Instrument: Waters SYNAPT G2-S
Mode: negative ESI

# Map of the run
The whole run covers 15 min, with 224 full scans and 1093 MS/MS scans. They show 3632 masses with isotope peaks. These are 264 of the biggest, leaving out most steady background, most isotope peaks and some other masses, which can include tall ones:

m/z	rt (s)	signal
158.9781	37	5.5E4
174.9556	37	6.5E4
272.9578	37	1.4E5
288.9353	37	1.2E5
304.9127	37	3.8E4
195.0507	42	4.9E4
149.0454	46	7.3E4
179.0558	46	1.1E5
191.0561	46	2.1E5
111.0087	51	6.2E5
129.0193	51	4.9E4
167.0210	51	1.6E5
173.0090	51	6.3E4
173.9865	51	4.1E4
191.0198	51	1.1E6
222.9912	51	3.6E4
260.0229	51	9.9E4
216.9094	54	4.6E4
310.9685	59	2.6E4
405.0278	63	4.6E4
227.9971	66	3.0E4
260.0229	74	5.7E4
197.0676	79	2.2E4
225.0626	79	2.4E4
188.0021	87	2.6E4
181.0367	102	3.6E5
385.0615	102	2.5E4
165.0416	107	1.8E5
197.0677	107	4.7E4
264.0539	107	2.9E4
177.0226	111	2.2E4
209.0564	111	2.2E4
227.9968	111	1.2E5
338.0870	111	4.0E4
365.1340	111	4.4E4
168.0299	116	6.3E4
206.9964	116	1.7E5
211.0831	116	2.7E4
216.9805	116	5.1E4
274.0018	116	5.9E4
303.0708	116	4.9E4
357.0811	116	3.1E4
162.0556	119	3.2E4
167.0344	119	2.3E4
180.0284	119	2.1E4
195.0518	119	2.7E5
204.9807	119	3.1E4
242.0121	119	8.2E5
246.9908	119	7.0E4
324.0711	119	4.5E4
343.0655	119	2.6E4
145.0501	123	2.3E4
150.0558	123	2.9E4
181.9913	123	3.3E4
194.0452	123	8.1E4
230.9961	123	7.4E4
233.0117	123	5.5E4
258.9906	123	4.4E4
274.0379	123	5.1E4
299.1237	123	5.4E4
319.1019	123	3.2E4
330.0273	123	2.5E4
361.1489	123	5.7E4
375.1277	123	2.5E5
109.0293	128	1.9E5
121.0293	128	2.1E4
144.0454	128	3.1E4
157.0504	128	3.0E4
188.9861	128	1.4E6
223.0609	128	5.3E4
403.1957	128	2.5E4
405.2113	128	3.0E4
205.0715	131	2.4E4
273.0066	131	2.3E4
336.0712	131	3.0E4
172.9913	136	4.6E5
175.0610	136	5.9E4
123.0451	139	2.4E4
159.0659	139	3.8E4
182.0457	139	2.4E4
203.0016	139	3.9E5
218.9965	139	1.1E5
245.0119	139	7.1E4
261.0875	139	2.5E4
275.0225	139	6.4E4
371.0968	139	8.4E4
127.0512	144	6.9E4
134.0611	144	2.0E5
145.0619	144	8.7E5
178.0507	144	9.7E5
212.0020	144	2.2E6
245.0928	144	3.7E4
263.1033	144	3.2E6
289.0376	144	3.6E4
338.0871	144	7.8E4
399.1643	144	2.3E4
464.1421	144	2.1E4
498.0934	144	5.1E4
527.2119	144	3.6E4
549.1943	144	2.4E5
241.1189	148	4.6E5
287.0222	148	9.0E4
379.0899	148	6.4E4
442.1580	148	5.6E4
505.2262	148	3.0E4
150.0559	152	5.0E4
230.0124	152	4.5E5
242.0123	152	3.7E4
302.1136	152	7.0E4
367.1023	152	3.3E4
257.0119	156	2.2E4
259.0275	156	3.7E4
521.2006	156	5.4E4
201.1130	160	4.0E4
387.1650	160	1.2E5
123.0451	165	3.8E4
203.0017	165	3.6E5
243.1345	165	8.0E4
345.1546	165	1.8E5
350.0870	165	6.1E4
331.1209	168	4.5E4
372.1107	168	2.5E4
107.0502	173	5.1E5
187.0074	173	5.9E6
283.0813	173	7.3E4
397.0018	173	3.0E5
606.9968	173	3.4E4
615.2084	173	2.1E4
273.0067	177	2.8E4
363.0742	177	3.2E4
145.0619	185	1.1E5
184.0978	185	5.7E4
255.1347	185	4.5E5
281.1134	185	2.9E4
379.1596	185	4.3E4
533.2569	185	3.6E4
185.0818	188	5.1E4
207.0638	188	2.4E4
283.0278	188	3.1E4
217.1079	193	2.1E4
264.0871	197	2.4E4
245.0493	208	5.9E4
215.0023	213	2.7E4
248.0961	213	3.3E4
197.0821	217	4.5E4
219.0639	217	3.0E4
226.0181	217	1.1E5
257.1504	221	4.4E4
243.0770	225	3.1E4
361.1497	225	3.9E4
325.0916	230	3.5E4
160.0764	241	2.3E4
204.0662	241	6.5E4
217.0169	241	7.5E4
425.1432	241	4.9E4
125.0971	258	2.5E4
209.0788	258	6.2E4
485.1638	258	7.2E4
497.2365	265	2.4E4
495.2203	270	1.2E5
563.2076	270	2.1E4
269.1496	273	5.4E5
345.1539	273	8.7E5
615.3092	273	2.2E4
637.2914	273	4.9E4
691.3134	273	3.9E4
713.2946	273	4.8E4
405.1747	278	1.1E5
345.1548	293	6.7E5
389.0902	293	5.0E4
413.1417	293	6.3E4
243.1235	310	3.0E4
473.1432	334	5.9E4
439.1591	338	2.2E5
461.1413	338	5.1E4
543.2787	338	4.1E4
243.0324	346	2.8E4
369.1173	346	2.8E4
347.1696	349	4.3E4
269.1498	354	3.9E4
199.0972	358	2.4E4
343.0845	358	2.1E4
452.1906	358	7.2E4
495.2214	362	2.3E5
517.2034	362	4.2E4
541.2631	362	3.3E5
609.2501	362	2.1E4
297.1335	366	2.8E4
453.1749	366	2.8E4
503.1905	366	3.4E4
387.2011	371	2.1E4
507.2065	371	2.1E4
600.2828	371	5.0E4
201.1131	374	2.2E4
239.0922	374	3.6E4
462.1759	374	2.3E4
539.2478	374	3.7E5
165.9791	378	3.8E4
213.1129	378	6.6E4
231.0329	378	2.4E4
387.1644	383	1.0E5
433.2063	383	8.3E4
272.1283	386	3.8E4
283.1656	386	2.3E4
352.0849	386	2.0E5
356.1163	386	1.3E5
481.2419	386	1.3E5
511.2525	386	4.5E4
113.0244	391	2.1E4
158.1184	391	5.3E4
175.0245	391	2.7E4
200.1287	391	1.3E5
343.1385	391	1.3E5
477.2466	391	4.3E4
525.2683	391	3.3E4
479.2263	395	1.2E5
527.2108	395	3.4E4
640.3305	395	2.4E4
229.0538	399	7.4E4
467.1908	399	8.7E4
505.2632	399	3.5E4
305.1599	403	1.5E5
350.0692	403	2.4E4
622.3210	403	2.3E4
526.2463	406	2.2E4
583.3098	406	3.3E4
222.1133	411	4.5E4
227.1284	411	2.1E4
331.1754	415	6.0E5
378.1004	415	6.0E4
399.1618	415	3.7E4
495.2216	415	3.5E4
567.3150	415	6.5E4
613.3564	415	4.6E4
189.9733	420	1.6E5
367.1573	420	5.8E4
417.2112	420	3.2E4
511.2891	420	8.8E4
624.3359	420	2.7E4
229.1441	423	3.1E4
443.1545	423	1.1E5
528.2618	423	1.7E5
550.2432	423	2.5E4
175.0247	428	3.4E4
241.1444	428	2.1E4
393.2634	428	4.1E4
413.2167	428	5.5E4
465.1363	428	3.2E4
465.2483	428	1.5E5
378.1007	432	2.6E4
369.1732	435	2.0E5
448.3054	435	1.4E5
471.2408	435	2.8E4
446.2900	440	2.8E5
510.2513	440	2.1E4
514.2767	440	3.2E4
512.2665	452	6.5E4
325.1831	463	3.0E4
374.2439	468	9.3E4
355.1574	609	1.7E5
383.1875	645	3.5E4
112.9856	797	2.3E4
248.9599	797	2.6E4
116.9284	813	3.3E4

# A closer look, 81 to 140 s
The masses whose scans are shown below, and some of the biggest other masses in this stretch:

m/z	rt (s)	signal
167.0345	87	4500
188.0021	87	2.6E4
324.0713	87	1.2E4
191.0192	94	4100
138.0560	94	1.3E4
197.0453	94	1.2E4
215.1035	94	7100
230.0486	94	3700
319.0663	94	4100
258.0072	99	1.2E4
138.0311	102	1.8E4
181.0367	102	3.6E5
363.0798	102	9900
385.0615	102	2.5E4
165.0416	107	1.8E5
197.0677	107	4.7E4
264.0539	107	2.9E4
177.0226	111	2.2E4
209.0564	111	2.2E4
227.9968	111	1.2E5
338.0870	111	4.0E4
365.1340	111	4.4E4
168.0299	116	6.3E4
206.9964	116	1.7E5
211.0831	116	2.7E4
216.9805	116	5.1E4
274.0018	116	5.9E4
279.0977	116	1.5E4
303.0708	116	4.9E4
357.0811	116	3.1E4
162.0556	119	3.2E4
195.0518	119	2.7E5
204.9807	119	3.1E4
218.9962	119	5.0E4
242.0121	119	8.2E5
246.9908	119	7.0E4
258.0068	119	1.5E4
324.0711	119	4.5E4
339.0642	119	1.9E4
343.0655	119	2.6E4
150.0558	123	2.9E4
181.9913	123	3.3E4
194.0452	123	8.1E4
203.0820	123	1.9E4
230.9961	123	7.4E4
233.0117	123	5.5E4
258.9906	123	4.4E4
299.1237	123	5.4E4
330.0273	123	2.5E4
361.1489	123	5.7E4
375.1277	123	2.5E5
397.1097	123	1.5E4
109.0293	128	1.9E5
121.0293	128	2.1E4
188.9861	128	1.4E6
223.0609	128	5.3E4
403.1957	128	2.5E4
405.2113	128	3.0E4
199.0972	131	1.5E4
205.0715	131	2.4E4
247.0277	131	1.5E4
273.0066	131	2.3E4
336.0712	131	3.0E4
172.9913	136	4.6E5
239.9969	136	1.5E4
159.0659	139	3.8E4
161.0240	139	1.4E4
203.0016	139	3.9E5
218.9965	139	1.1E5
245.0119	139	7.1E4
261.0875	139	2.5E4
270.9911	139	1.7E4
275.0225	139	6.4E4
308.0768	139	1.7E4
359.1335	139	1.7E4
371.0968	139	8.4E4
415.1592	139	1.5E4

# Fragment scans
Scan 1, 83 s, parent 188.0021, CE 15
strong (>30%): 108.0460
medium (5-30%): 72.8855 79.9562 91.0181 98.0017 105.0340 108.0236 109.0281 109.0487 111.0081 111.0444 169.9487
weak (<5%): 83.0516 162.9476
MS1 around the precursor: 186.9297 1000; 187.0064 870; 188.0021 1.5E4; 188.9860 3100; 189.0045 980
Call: Ion C6H6NO4S-, likely [M-H]- of C6H7NO4S; structure open. This scan alone may not settle the call. Estimated probability 0.92.
Fragment ions: 108.0460: C6H6NO- | 111.0081: C5H3O3-

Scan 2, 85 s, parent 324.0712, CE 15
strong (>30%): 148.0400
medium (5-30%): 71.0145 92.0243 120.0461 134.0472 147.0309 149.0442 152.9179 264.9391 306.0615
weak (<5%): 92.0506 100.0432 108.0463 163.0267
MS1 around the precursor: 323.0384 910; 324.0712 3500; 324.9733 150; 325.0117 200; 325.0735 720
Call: Tentative composition C14H14NO8-. Estimated probability 0.74.
Fragment ions: 71.0145: C3H3O2- | 92.0506: C6H6N- | 108.0463: C6H6NO- | 120.0461: C7H6NO- | 134.0472: C4H8NO4- | 147.0309: C5H7O5- | 148.0400: C8H6NO2- | 306.0615: C14H12NO7-

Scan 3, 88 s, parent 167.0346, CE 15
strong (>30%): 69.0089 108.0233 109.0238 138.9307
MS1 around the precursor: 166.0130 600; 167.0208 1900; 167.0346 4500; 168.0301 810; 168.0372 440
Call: The ion is C8H7O4-. This scan alone may not settle the call. Much of the strong signal is not assigned to this ion.

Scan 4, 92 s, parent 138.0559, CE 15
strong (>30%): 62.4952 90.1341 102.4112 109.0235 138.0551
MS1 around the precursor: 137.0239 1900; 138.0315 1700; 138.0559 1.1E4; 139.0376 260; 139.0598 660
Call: Tentative composition C7H8NO2-. This scan alone may not settle the call. Much of the strong signal is not assigned to this ion.

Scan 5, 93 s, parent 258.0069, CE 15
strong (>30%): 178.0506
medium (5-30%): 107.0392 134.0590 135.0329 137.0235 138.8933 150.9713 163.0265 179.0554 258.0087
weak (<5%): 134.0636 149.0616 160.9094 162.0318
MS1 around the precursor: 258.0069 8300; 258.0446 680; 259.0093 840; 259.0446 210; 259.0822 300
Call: Ion C9H8NO6S-, likely [M-H]- of C9H9NO6S; structure open. Estimated probability 0.77.
Fragment ions: 137.0235: C7H5O3- | 150.9713: C3H3O5S- | 178.0506: C9H8NO3- | 258.0087: C9H8NO6S- precursor

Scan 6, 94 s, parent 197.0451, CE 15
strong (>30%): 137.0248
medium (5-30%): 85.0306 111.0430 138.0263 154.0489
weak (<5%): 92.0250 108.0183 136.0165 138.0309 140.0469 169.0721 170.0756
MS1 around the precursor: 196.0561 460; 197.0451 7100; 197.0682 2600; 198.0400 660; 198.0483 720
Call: The ion is C9H9O5-. This scan alone may not settle the call. Estimated probability 0.97.
Fragment ions: 85.0306: C4H5O2- | 137.0248: C7H5O3-

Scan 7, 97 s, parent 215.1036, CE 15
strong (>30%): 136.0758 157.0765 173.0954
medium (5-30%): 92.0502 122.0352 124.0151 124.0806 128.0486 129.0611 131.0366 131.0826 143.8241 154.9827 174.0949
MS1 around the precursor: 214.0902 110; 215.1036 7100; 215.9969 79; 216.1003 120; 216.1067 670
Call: Tentative composition C9H15N2O4-. Much of the strong signal is not assigned to this ion.

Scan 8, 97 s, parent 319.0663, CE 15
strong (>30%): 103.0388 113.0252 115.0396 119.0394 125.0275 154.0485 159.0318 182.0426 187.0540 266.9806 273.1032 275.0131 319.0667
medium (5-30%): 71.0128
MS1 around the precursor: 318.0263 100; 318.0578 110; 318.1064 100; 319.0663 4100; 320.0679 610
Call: Tentative composition C12H15O10-. This scan alone may not settle the call.

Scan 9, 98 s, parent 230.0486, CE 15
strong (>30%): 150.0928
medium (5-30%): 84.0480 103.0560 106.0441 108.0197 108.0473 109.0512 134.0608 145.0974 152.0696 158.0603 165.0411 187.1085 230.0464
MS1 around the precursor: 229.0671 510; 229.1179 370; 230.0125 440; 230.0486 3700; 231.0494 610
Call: Ion C9H12NO4S-, likely [M-H]- of C9H13NO4S; structure open. This scan alone may not settle the call. Estimated probability 0.82.
Chance of each structure for C9H13NO4S [M-H]-: CN(C)Cc1cccc(OS(=O)(=O)O)c1 (in silico): 0.10 | not listed: 0.90
Fragment ions: 103.0560: C8H7- | 109.0512: C3H9O4- | 134.0608: C8H8NO- | 150.0928: C9H12NO-

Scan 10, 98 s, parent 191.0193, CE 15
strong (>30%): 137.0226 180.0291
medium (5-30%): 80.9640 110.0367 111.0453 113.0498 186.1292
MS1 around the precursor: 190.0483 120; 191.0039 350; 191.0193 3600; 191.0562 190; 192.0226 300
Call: Tentative composition C6H7O7-. This scan alone may not settle the call. Much of the strong signal is not assigned to this ion.

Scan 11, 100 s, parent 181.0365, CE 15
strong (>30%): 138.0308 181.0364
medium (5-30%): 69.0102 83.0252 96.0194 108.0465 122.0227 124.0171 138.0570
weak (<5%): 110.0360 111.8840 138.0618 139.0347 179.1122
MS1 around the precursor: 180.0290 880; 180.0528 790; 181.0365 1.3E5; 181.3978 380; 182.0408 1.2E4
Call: Tentatively 1-methyluric acid, Cn1c(=O)[nH]c2[nH]c(=O)[nH]c2c1=O (C6H6N4O3, [M-H]-). Estimated probability 0.62.
Chance of each structure for C6H6N4O3 [M-H]-: 1-methyluric acid, Cn1c(=O)[nH]c2[nH]c(=O)[nH]c2c1=O: 0.62 | not listed: 0.38
Fragment ions: 69.0102: C2HN2O- | 83.0252: C3H3N2O- | 96.0194: C3H2N3O- | 110.0360: C4H4N3O- | 138.0308: C5H4N3O2- | 181.0364: C6H5N4O3- precursor

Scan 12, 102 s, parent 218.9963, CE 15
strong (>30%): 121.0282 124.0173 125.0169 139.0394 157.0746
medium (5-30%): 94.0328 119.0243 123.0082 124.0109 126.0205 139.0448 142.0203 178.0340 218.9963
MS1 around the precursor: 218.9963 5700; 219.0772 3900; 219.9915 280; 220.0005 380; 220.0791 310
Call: Ion C7H7O6S-, likely [M-H]- of C7H8O6S; structure open. This scan alone may not settle the call. Estimated probability 0.92.
Chance of each structure for C7H8O6S [M-H]-: Methylpyrogallol sulfate 1, COc1cccc(O)c1OS(=O)(=O)O: 0.08 | Methylpyrogallol sulfate 2, COc1cccc(OS(=O)(=O)O)c1O: 0.06 | 2-methylpyrogallol sulfate, COc1c(O)cccc1OS(=O)(=O)O: 0.03 | not listed: 0.83
Fragment ions: 121.0282: C7H5O2- | 139.0394: C7H7O3- | 218.9963: C7H7O6S- precursor

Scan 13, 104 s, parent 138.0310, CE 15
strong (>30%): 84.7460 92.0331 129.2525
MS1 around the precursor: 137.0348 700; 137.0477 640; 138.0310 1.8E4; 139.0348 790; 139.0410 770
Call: Elutes with scan 11, whose fragments include this mass, so it may be a piece formed before the scan. From this scan alone: The ion is C5H4N3O2-. Possibly formed in the source. Much of the strong signal is not assigned to this ion.

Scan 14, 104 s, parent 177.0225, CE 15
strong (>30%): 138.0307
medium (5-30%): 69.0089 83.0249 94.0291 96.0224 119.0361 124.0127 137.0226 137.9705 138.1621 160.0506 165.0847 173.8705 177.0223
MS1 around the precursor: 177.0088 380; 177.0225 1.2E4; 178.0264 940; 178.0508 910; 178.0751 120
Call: Not annotated.

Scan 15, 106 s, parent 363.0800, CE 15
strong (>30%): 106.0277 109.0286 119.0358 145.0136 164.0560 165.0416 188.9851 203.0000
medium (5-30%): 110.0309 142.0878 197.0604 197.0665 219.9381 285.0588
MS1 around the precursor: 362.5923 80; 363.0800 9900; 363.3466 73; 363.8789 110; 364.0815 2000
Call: The ion is C12H11N8O6-. This scan alone may not settle the call. Estimated probability 0.96.
Fragment ions: 109.0286: C6H5O2- | 145.0136: C5H5O5- | 285.0588: C8H9N6O6-

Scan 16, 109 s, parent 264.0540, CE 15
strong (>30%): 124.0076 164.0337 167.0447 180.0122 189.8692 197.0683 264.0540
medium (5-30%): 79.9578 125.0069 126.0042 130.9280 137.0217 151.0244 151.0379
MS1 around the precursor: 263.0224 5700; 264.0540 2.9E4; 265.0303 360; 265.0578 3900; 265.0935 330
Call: Tentative composition C9H14NO6S-. This spectrum alone may not be enough to confirm it. Estimated probability 0.62.
Fragment ions: 124.0076: C2H6NO3S- | 125.0069: C6H5OS- | 126.0042: CH4NO6- | 151.0244: C4H7O6- | 180.0122: C8H6NO2S- | 264.0540: C9H14NO6S- precursor

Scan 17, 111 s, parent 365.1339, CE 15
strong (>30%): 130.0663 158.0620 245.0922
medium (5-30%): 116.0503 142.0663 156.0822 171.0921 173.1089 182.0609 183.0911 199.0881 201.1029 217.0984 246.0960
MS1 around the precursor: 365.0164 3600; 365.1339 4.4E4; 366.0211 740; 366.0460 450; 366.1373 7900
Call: [M-H]- of C17H22N2O7; probably Tryptophan 2-C-mannoside, NC(Cc1c(C2OC(CO)C(O)C(O)C2O)[nH]c2ccccc12)C(=O)O or a near isomer. Estimated probability 0.74.
Chance of each structure for C17H22N2O7 [M-H]-: Tryptophan 2-C-mannoside, NC(Cc1c(C2OC(CO)C(O)C(O)C2O)[nH]c2ccccc12)C(=O)O: 0.08 | O=C(O)C1Cc2c([nH]c3ccccc23)C(C(O)C(O)C(O)C(O)CO)N1: 0.04 | not listed: 0.88
Fragment ions: 116.0503: C8H6N- | 130.0663: C9H8N- | 142.0663: C10H8N- | 156.0822: C11H10N- | 158.0620: C10H8NO- | 171.0921: C11H11N2- | 173.1089: C11H13N2- | 182.0609: C12H8NO- | 199.0881: C12H11N2O- | 201.1029: C12H13N2O- | 217.0984: C12H13N2O2- | 245.0922: C13H13N2O3-

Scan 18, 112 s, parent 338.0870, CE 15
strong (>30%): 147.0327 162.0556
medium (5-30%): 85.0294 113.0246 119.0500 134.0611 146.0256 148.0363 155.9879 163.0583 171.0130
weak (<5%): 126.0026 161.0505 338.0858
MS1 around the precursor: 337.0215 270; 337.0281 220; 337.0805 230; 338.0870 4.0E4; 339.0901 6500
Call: Ion C15H16NO8-, likely [M-H]- of C15H17NO8; structure open. Estimated probability 0.75.
Chance of each structure for C15H17NO8 [M-H]-: CC1C(=O)Nc2ccc(OC3OC(C(=O)O)C(O)C(O)C3O)cc21 (in silico): 0.14 | not listed: 0.86
Fragment ions: 85.0294: C4H5O2- | 113.0246: C5H5O3- | 119.0500: C8H7O- | 134.0611: C8H8NO- | 162.0556: C9H8NO2- | 338.0858: C15H16NO8- precursor

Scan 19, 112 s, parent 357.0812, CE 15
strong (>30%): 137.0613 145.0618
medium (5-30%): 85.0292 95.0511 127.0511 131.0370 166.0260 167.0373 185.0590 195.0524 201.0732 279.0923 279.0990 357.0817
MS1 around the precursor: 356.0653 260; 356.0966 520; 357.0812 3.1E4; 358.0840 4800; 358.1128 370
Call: Unassigned.

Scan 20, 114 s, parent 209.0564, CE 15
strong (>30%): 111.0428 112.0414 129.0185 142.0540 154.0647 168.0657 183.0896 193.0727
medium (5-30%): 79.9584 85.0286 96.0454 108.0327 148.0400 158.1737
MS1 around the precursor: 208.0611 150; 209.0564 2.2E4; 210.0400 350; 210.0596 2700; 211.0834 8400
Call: Not annotated.

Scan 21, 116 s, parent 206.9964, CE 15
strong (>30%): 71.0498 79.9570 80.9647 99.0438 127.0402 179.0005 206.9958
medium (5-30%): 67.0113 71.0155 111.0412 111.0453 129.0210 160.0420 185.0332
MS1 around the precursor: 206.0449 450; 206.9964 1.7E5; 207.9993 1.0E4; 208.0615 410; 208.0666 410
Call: The ion is C6H7O6S-.

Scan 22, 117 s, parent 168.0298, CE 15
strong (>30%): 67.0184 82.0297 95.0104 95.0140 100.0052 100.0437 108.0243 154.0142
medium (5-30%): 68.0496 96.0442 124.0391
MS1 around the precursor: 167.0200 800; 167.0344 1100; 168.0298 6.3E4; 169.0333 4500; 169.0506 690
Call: Ion C7H6NO4-, likely [M-H]- of C7H7NO4; structure open. Estimated probability 0.95.
Chance of each structure for C7H7NO4 [M-H]-: N-(2-furoyl)glycine, O=C(O)CNC(=O)c1ccco1: 0.22 | 4,7-dioxo-1-azabicyclo[3.2.0]heptane-2-carboxylic acid, O=C(O)C1CC(=O)C2CC(=O)N12: 0.06 | Didox, O=C(NO)c1ccc(O)c(O)c1: 0.04 | not listed: 0.68
Fragment ions: 67.0184: C4H3O- | 68.0496: C4H6N- | 82.0297: C4H4NO- | 95.0140: C5H3O2- | 96.0442: C5H6NO- | 100.0052: C3H2NO3- | 124.0391: C6H6NO2- | 154.0142: C6H4NO4-

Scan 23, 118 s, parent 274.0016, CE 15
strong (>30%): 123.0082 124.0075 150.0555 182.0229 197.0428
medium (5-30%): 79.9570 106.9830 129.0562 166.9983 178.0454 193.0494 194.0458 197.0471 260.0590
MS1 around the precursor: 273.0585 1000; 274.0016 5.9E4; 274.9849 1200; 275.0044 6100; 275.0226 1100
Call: The ion is C9H8NO7S-.

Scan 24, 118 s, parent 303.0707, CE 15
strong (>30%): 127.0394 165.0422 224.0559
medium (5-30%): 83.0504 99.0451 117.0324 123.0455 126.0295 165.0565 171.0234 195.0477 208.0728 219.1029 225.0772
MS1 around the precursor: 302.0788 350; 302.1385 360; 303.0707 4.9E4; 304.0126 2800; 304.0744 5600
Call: Tentative composition C12H15O9-. This scan alone may not settle the call. Much of the strong signal is not assigned to this ion.

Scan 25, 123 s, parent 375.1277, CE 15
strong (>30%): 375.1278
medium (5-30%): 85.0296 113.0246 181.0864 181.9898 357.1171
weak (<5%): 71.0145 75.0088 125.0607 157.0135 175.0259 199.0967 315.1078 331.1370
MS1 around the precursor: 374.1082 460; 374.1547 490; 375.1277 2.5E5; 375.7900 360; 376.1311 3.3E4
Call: The ion is C16H23O10-. Estimated probability 1.00.
Fragment ions: 71.0145: C3H3O2- | 75.0088: C2H3O3- | 85.0296: C4H5O2- | 113.0246: C5H5O3- | 125.0607: C7H9O2- | 157.0135: C6H5O5- | 175.0259: C6H7O6- | 181.0864: C10H13O3- | 199.0967: C10H15O4- | 315.1078: C14H19O8- | 357.1171: C16H21O9- | 375.1278: C16H23O10- precursor

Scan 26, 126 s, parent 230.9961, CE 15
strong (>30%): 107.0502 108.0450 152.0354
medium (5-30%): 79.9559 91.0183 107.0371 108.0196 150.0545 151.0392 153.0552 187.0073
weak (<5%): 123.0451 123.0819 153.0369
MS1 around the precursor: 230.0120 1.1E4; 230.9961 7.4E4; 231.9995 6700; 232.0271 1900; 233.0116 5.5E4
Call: Ion C8H7O6S-, likely [M-H]- of C8H8O6S; structure open. Much of the strong signal is not assigned to this ion.

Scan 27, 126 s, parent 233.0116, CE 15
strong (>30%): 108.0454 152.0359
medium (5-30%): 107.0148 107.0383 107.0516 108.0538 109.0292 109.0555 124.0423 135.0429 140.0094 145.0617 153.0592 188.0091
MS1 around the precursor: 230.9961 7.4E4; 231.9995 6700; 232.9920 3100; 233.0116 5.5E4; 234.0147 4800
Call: Tentative composition C8H9O6S-. This scan alone may not settle the call. Much of the strong signal is not assigned to this ion.

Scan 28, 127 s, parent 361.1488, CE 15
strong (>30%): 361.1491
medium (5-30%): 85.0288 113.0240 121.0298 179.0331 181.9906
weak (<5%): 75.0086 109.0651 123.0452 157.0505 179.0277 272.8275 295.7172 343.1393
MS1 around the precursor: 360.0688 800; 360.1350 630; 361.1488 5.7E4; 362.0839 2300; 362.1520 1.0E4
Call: Tentative composition C16H25O9-. This scan alone may not settle the call. Estimated probability 0.82.
Fragment ions: 75.0086: C2H3O3- | 85.0288: C4H5O2- | 109.0651: C7H9O- | 113.0240: C5H5O3- | 121.0298: C7H5O2- | 123.0452: C7H7O2- | 157.0505: C7H9O4- | 343.1393: C16H23O8- | 361.1491: C16H25O9- precursor

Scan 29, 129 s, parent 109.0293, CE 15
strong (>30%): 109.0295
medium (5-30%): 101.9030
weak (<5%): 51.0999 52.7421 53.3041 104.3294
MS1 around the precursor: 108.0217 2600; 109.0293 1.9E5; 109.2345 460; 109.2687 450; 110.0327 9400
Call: Tentative composition C6H5O2-. Possibly formed in the source.

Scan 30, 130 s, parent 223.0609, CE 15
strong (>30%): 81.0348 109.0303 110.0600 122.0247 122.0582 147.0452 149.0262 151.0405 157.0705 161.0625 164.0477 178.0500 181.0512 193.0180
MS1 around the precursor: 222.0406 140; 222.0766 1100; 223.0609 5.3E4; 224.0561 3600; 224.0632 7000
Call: Tentative composition C11H11O5-. Much of the strong signal is not assigned to this ion.

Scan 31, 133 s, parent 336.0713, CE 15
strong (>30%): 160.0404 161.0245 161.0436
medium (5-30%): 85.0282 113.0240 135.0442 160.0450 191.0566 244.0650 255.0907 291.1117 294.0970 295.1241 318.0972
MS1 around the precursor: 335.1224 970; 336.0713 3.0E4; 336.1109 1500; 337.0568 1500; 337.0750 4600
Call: Mass differences fit C6H8O6 to 160.0404.

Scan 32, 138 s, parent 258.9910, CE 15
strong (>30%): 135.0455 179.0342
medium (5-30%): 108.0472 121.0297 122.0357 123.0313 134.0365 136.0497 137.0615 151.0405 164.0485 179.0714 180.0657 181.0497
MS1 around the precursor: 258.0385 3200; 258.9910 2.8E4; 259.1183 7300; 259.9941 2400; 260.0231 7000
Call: Tentative composition C9H7O7S-. Estimated probability 0.81.
Fragment ions: 121.0297: C7H5O2- | 135.0455: C8H7O2- | 151.0405: C8H7O3- | 179.0342: C9H7O4-

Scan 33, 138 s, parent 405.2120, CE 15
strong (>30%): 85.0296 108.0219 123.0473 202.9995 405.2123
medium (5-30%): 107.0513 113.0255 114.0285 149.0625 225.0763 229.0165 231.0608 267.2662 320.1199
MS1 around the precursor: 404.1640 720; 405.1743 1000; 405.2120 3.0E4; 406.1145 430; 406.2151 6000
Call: Unassigned.

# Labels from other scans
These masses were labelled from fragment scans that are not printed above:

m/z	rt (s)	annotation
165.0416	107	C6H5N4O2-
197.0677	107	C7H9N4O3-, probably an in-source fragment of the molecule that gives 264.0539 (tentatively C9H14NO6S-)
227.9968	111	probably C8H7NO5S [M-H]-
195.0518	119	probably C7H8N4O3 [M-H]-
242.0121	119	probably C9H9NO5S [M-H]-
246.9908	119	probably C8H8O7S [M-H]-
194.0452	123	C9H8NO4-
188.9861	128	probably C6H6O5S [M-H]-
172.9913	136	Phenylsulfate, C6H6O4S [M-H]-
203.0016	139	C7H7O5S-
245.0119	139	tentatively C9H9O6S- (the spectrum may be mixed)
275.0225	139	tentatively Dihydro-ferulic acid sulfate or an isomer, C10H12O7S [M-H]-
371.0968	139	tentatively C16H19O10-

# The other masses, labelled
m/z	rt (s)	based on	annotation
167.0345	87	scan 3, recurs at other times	probably C8H7O4- (the spectrum may be mixed) (perhaps background, or a peak's tail)
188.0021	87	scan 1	probably C6H7NO4S [M-H]-
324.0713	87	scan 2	tentatively C14H14NO8-
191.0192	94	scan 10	tentatively C6H7O7- (the spectrum may be mixed)
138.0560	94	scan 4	tentatively C7H8NO2- (the spectrum may be mixed)
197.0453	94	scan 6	probably C9H9O5-
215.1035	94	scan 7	tentatively C9H15N2O4- (the spectrum may be mixed)
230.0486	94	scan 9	probably C9H13NO4S [M-H]-
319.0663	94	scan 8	tentatively C12H15O10-
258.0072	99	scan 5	probably C9H9NO6S [M-H]-
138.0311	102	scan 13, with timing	C5H4N3O2-, probably an in-source fragment of the molecule that gives 181.0367 (tentatively 1-methyluric acid)
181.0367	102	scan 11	tentatively 1-methyluric acid, C6H6N4O3 [M-H]-
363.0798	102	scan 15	probably C12H11N8O6-
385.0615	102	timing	probably [2M+Na-2H]- of the molecule that gives 181.0367 (tentatively 1-methyluric acid)
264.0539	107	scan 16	tentatively C9H14NO6S-
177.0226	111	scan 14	unassigned
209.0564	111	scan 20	unassigned
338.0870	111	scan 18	probably C15H17NO8 [M-H]-
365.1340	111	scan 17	likely Tryptophan 2-C-mannoside or an isomer, C17H22N2O7 [M-H]-
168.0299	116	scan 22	probably C7H7NO4 [M-H]-
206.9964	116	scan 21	probably C6H7O6S-
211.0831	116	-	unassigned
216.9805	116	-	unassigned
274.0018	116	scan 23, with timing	probably [M+HCOO]- of the molecule that gives 227.9968 (C8H7NO5S)
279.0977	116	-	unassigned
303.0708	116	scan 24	tentatively C12H15O9- (the spectrum may be mixed)
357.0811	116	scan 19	unassigned
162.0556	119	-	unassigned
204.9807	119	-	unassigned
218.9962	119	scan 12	probably C7H8O6S [M-H]-
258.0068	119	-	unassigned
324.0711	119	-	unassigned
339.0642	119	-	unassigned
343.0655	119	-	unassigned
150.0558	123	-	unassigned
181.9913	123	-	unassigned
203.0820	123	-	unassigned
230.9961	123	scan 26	probably C8H8O6S [M-H]- (the spectrum may be mixed)
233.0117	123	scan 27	tentatively C8H9O6S- (the spectrum may be mixed)
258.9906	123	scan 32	tentatively C9H7O7S-
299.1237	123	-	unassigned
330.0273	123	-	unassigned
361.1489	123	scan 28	tentatively C16H25O9-
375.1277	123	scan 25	C16H23O10-
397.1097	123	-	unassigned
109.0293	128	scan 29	tentatively C6H5O2-
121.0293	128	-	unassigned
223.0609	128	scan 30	tentatively C11H11O5- (the spectrum may be mixed)
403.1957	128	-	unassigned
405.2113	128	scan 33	unassigned
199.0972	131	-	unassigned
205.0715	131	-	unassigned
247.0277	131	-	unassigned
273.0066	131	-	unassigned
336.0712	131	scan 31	unassigned
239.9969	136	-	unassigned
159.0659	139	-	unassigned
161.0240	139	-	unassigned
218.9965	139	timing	probably [M+HCOO]- of the molecule that gives 172.9913 (Phenylsulfate)
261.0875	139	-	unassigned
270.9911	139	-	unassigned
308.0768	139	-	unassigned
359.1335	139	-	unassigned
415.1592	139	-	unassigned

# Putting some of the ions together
- At 102 s, 3 masses probably come from one molecule, tentatively 1-methyluric acid (C6H6N4O3): 181.0367 [M-H]-, 385.0615 [2M+Na-2H]- and 138.0311 fragment.
- At 111 s, 2 masses probably come from one molecule, C8H7NO5S: 227.9968 [M-H]- and 274.0018 [M+HCOO]-.
- At 136 s, 2 masses probably come from one molecule, Phenylsulfate (C6H6O4S): 172.9913 [M-H]- and 218.9965 [M+HCOO]-.